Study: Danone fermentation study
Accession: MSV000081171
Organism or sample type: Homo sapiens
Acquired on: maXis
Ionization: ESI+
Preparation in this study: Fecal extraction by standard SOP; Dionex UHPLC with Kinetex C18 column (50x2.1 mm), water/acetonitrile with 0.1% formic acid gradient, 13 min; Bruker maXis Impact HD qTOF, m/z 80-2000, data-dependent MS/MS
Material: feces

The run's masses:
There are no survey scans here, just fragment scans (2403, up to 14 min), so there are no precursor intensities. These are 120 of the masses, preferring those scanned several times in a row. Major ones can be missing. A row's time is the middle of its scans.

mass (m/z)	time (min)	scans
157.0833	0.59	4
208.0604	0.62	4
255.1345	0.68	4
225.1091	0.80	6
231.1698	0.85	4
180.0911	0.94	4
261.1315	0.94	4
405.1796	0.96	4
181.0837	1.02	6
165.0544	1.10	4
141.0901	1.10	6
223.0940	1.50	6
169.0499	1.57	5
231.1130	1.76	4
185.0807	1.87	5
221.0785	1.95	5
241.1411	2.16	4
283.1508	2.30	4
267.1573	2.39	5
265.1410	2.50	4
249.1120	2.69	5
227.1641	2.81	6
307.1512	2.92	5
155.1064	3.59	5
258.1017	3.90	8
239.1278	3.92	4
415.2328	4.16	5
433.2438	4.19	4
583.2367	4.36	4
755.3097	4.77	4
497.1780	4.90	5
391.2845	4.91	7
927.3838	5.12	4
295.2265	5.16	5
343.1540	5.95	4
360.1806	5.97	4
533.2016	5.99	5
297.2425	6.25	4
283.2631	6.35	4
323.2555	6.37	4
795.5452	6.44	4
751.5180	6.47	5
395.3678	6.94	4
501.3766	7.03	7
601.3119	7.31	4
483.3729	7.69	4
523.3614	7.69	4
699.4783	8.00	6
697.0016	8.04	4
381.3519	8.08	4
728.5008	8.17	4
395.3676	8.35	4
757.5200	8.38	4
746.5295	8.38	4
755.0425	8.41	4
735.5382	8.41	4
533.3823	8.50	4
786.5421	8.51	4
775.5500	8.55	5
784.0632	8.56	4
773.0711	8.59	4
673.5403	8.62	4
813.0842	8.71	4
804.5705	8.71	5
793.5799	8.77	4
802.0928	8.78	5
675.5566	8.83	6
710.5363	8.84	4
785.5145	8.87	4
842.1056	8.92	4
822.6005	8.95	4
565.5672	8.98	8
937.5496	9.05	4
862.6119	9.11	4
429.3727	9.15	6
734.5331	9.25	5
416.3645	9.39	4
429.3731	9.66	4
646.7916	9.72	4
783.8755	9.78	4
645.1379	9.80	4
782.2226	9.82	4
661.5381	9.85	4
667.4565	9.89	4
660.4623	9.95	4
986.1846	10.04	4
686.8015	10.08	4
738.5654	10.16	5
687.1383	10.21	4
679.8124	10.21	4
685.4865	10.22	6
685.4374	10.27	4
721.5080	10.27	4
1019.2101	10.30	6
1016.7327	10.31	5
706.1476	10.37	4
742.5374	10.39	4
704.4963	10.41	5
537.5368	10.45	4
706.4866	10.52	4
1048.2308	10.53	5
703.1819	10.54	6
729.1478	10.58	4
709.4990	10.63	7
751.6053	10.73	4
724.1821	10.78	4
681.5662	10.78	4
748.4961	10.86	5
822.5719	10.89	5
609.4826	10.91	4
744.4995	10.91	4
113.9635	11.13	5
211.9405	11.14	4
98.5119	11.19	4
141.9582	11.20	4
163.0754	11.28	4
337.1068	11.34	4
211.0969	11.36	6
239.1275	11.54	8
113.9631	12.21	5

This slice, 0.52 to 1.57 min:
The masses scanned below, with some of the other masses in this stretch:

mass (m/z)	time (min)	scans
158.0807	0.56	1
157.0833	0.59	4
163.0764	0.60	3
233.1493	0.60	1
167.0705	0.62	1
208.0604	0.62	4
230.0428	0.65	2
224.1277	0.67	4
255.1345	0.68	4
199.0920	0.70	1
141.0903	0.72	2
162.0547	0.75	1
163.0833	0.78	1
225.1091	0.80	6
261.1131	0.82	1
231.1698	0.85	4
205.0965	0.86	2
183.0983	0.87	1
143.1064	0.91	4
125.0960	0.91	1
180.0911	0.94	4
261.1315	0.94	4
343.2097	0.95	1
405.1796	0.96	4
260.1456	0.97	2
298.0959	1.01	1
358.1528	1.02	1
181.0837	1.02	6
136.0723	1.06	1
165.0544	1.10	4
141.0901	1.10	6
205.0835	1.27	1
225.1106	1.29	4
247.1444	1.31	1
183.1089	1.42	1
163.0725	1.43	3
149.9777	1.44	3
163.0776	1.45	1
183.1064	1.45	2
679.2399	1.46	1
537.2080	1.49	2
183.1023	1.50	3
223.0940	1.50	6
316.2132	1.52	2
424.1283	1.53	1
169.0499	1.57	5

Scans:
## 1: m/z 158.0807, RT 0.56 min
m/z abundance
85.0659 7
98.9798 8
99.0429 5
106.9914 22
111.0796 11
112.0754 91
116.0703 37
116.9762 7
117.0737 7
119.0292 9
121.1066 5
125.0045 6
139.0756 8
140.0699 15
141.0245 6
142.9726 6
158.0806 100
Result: Precursor loses H2O to 140.0699, C2H2O to 116.0703, CH2O2 to 112.0754. Ion C7H12NO3+, likely [M+H]+ of C7H11NO3; structure open. A better scan would help confirm this. Confidence 0.90.
Structure candidates for C7H11NO3 [M+H]+, most likely first: N-acetylproline, CC(=O)N1CCCC1C(=O)O: 32%; none of these: 68%

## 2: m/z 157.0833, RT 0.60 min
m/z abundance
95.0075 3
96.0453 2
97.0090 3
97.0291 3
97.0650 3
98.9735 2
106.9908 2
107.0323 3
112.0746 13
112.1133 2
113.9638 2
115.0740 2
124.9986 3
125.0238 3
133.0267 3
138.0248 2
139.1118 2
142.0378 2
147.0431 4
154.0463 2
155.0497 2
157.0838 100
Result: Tentative composition C6H14NaO3+. This spectrum alone may not be enough to confirm it.

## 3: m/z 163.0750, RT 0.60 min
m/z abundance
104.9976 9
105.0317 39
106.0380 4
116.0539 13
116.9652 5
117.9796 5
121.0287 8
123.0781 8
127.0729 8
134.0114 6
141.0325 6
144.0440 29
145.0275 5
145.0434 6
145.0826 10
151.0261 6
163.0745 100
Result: Precursor loses C3H6 to 121.0287. Composition C10H11O2+; not identified further. A better scan would help confirm this.

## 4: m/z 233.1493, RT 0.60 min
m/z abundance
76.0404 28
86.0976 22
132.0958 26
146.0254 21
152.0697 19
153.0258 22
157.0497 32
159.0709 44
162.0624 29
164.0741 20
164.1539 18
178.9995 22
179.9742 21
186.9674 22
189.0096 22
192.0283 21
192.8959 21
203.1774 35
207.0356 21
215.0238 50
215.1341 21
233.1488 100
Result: Composition C10H21N2O4+; not identified further. A better scan would help confirm this.

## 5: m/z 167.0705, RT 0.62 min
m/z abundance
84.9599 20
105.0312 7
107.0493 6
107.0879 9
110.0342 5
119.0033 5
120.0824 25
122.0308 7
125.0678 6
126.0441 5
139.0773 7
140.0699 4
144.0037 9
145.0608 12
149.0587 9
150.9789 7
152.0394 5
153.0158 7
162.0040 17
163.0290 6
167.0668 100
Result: Precursor loses H2O to 149.0587, C2H4O2 to 107.0493. Small ions: 107.0493 C7H7O+.

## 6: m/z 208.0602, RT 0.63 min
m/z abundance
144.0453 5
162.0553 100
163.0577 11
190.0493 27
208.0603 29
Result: Fragments: 190.0493 C10H8NO3+, 162.0553 C9H8NO2+, 144.0453 C9H6NO+. Ion C10H10NO4+, likely [M+H]+ of C10H9NO4; structure open. Confidence 0.98.
Structure candidates for C10H9NO4 [M+H]+, most likely first: 2-(6-hydroxy-2-oxo-1,3-dihydroindol-3-yl)acetic acid, O=C(O)CC1C(=O)Nc2cc(O)ccc21: 8%; 2-(7-hydroxy-2-oxo-1,3-dihydroindol-3-yl)acetic acid, O=C(O)CC1C(=O)Nc2c(O)cccc21: 7%; 2-(5-hydroxy-2-oxo-1,3-dihydroindol-3-yl)acetic acid, O=C(O)CC1C(=O)Nc2ccc(O)cc21 (in silico): 5%; none of these: 80%

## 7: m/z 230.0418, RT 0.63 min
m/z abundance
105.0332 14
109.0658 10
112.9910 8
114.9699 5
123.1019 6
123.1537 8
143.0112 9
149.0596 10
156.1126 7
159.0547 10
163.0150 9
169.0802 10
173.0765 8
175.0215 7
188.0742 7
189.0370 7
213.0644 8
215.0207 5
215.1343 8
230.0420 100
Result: Elutes with scan 6, and together they fit one molecule, C10H9NO4, as [M+H]+ there and [M+Na]+ here. The ion is then C10H9NNaO4+.

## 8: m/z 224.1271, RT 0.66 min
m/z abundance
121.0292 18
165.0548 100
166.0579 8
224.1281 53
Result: Tentative composition C12H18NO3+. A better scan would help confirm this. Confidence 0.74.

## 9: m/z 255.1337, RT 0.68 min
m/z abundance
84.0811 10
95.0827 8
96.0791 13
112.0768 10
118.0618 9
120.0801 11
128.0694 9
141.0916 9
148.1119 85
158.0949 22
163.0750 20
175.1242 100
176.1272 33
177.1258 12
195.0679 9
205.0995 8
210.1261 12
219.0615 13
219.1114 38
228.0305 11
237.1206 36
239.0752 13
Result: Precursor loses 2 H2O to 219.1114. Composition C12H19N2O4+; not identified further.

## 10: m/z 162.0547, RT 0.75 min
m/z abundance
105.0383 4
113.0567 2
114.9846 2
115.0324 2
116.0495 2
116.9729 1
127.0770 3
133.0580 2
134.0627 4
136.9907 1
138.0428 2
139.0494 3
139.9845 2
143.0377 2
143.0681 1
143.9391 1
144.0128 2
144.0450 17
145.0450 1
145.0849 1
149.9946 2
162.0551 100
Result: Precursor loses H2O to 144.0450. Ion C9H8NO2+, likely [M+H]+ of C9H7NO2; structure open.

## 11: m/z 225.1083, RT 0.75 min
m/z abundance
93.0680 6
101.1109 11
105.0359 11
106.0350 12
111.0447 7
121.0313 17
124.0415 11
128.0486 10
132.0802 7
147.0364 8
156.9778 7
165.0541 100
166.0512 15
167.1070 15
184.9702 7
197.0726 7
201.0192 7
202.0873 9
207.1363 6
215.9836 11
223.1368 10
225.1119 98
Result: Unknown.

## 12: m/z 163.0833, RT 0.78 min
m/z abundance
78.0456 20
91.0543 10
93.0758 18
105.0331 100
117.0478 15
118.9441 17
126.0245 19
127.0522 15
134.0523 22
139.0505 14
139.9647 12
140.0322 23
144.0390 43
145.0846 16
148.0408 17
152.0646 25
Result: Unassigned.

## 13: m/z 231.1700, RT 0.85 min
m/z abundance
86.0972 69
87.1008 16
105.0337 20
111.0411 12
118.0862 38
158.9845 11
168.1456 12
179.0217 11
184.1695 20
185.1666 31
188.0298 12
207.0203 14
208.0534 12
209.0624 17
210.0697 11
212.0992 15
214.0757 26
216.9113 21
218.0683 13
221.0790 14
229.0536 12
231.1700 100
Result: Fragment formulas: 118.0862 C5H12NO2+, 105.0337 C7H5O+, 86.0972 C5H12N+. Tentative composition C11H23N2O3+.

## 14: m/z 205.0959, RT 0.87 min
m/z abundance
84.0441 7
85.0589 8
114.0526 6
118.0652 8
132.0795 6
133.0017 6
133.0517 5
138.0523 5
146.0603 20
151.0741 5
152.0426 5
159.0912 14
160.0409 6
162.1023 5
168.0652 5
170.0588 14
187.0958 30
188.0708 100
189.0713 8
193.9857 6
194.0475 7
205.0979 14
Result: Precursor loses H2O + NH3 to 170.0588, CH2O2 to 159.0912. Small ions: 159.0912 C10H11N2+, 118.0652 C8H8N+, 84.0441 C4H6NO+.

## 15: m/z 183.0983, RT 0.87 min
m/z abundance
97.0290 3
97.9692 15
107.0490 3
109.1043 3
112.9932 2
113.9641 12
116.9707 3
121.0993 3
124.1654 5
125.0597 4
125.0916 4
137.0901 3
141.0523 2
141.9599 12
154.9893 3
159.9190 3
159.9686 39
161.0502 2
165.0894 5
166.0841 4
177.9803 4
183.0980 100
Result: Reads as inorganic or metal-containing ion. A better scan would help confirm this. Confidence 0.74.

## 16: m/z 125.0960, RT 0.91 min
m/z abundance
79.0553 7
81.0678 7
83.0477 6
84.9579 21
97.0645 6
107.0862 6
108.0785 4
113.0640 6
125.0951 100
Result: Precursor loses H2O to 107.0862, C2H4 to 97.0645, C2H6O to 79.0553. Composition C8H13O+; not identified further. A better scan would help confirm this.

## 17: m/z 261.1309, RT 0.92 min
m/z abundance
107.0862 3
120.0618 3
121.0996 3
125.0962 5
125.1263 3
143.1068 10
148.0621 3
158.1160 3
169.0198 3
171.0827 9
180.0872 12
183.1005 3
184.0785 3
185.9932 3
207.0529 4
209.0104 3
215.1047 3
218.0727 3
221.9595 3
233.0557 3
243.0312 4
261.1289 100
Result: Small ions: 125.0962 C8H13O+, 107.0862 C8H11+.

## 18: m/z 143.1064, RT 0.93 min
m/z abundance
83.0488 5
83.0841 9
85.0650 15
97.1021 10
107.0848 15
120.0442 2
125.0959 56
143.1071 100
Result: Precursor loses H2O to 125.0959, 2 H2O to 107.0848, C2H4O2 to 83.0841. Ion C8H15O2+, likely [M+H]+ of C8H14O2; structure open. Confidence 0.78.

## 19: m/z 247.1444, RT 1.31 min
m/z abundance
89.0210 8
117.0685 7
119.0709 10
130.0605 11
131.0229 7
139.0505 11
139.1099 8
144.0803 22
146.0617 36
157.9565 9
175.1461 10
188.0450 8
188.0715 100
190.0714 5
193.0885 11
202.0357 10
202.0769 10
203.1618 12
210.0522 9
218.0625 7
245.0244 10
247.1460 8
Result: Fragments: 188.0715 C11H10NO2+, 144.0803 C10H10N+, 139.0505 C6H7N2O2+. Composition C14H19N2O2+; not identified further. Confidence 0.98.

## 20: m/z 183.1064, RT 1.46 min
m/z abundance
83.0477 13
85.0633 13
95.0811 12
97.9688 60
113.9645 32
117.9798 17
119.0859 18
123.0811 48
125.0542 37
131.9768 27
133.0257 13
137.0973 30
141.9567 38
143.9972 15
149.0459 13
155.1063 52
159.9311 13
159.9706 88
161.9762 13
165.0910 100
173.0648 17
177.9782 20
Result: Reads as inorganic or metal-containing ion. A better scan would help confirm this. Confidence 0.78.

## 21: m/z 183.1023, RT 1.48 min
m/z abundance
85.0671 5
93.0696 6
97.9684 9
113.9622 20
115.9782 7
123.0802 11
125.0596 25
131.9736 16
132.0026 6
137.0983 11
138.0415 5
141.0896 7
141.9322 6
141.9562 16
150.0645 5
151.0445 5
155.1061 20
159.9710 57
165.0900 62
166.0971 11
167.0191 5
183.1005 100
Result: Precursor loses CO to 155.1061, C2H4O2 to 123.0802. Composition C10H15O3+; not identified further. A better scan would help confirm this.

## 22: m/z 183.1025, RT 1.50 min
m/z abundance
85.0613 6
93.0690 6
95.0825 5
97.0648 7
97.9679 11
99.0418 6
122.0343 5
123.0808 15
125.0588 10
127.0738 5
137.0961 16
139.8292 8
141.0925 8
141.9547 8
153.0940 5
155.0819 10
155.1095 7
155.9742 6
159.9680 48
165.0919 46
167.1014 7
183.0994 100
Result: Precursor loses H2O to 165.0919, C2H2O to 141.0925, CH2O2 to 137.0961, C2H4O2 to 123.0808. Small ions: 155.0819 C7H11N2O2+, 137.0961 C9H13O+, 123.0808 C8H11O+, 97.0648 C6H9O+.

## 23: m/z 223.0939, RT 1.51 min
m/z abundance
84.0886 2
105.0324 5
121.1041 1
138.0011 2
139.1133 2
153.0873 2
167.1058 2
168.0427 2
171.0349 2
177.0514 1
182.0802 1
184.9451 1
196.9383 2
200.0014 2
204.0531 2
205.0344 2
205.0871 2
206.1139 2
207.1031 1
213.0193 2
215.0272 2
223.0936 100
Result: Precursor loses C2H6O to 177.0514. Tentative composition C10H16NaO4+. A better scan would help confirm this.

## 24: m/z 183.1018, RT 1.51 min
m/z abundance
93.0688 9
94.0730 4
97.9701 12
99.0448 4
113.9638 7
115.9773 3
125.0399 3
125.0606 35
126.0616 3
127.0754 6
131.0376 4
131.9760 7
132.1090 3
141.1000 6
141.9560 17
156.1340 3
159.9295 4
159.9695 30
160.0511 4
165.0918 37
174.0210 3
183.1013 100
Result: Precursor loses H2O to 165.0918. Composition C10H15O3+; not identified further. A better scan would help confirm this.

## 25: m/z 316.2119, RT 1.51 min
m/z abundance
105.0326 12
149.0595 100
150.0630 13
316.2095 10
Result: Composition C16H30NO5+; not identified further. A better scan would help confirm this. Confidence 0.95.

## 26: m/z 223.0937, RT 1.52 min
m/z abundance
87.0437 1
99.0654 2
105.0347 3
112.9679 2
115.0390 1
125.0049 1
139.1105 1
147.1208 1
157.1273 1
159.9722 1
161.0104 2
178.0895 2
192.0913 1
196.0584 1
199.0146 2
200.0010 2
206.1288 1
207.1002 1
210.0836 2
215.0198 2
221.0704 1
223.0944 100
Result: Tentative composition C10H16NaO4+. A better scan would help confirm this.

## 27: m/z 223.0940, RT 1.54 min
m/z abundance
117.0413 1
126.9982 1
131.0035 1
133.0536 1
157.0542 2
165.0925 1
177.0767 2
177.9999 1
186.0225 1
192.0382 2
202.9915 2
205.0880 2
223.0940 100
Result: Tentative composition C10H16NaO4+. A better scan would help confirm this.

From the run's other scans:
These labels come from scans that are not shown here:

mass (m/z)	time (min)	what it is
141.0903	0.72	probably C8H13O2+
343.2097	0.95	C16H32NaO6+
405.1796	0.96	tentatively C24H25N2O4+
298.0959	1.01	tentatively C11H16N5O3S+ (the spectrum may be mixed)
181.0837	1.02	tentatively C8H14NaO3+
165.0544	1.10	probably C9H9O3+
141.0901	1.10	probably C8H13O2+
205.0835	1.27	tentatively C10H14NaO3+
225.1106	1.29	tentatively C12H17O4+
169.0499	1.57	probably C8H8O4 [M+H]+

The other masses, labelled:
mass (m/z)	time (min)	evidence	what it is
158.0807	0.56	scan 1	probably C7H11NO3 [M+H]+
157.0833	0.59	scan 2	tentatively C6H14NaO3+
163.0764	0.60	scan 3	probably C10H11O2+
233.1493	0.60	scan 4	probably C10H21N2O4+
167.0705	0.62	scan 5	unknown
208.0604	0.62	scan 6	probably C10H9NO4 [M+H]+
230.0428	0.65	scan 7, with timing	probably [M+Na]+ of the molecule that gives 208.0604 (C10H9NO4)
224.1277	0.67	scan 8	tentatively C12H18NO3+
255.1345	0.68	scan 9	probably C12H19N2O4+
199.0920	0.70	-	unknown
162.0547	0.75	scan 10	probably C9H7NO2 [M+H]+
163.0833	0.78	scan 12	unknown
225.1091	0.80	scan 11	unknown
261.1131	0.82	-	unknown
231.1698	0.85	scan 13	tentatively C11H23N2O3+
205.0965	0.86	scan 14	unknown
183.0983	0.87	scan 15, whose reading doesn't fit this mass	unknown
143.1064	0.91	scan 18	probably C8H14O2 [M+H]+
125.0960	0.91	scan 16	probably C8H13O+
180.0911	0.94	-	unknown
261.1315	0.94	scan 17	unknown
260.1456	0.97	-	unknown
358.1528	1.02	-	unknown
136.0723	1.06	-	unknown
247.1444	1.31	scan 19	C14H19N2O2+
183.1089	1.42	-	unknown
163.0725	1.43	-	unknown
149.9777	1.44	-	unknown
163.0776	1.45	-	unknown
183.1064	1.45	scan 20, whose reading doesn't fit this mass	unknown
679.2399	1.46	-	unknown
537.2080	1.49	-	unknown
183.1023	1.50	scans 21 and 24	probably C10H15O3+
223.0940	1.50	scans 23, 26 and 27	tentatively C10H16NaO4+
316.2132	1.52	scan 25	probably C16H30NO5+
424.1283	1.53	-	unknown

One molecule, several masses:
- At 0.62 min, 2 masses probably come from one molecule, C10H9NO4: 208.0604 [M+H]+ and 230.0428 [M+Na]+.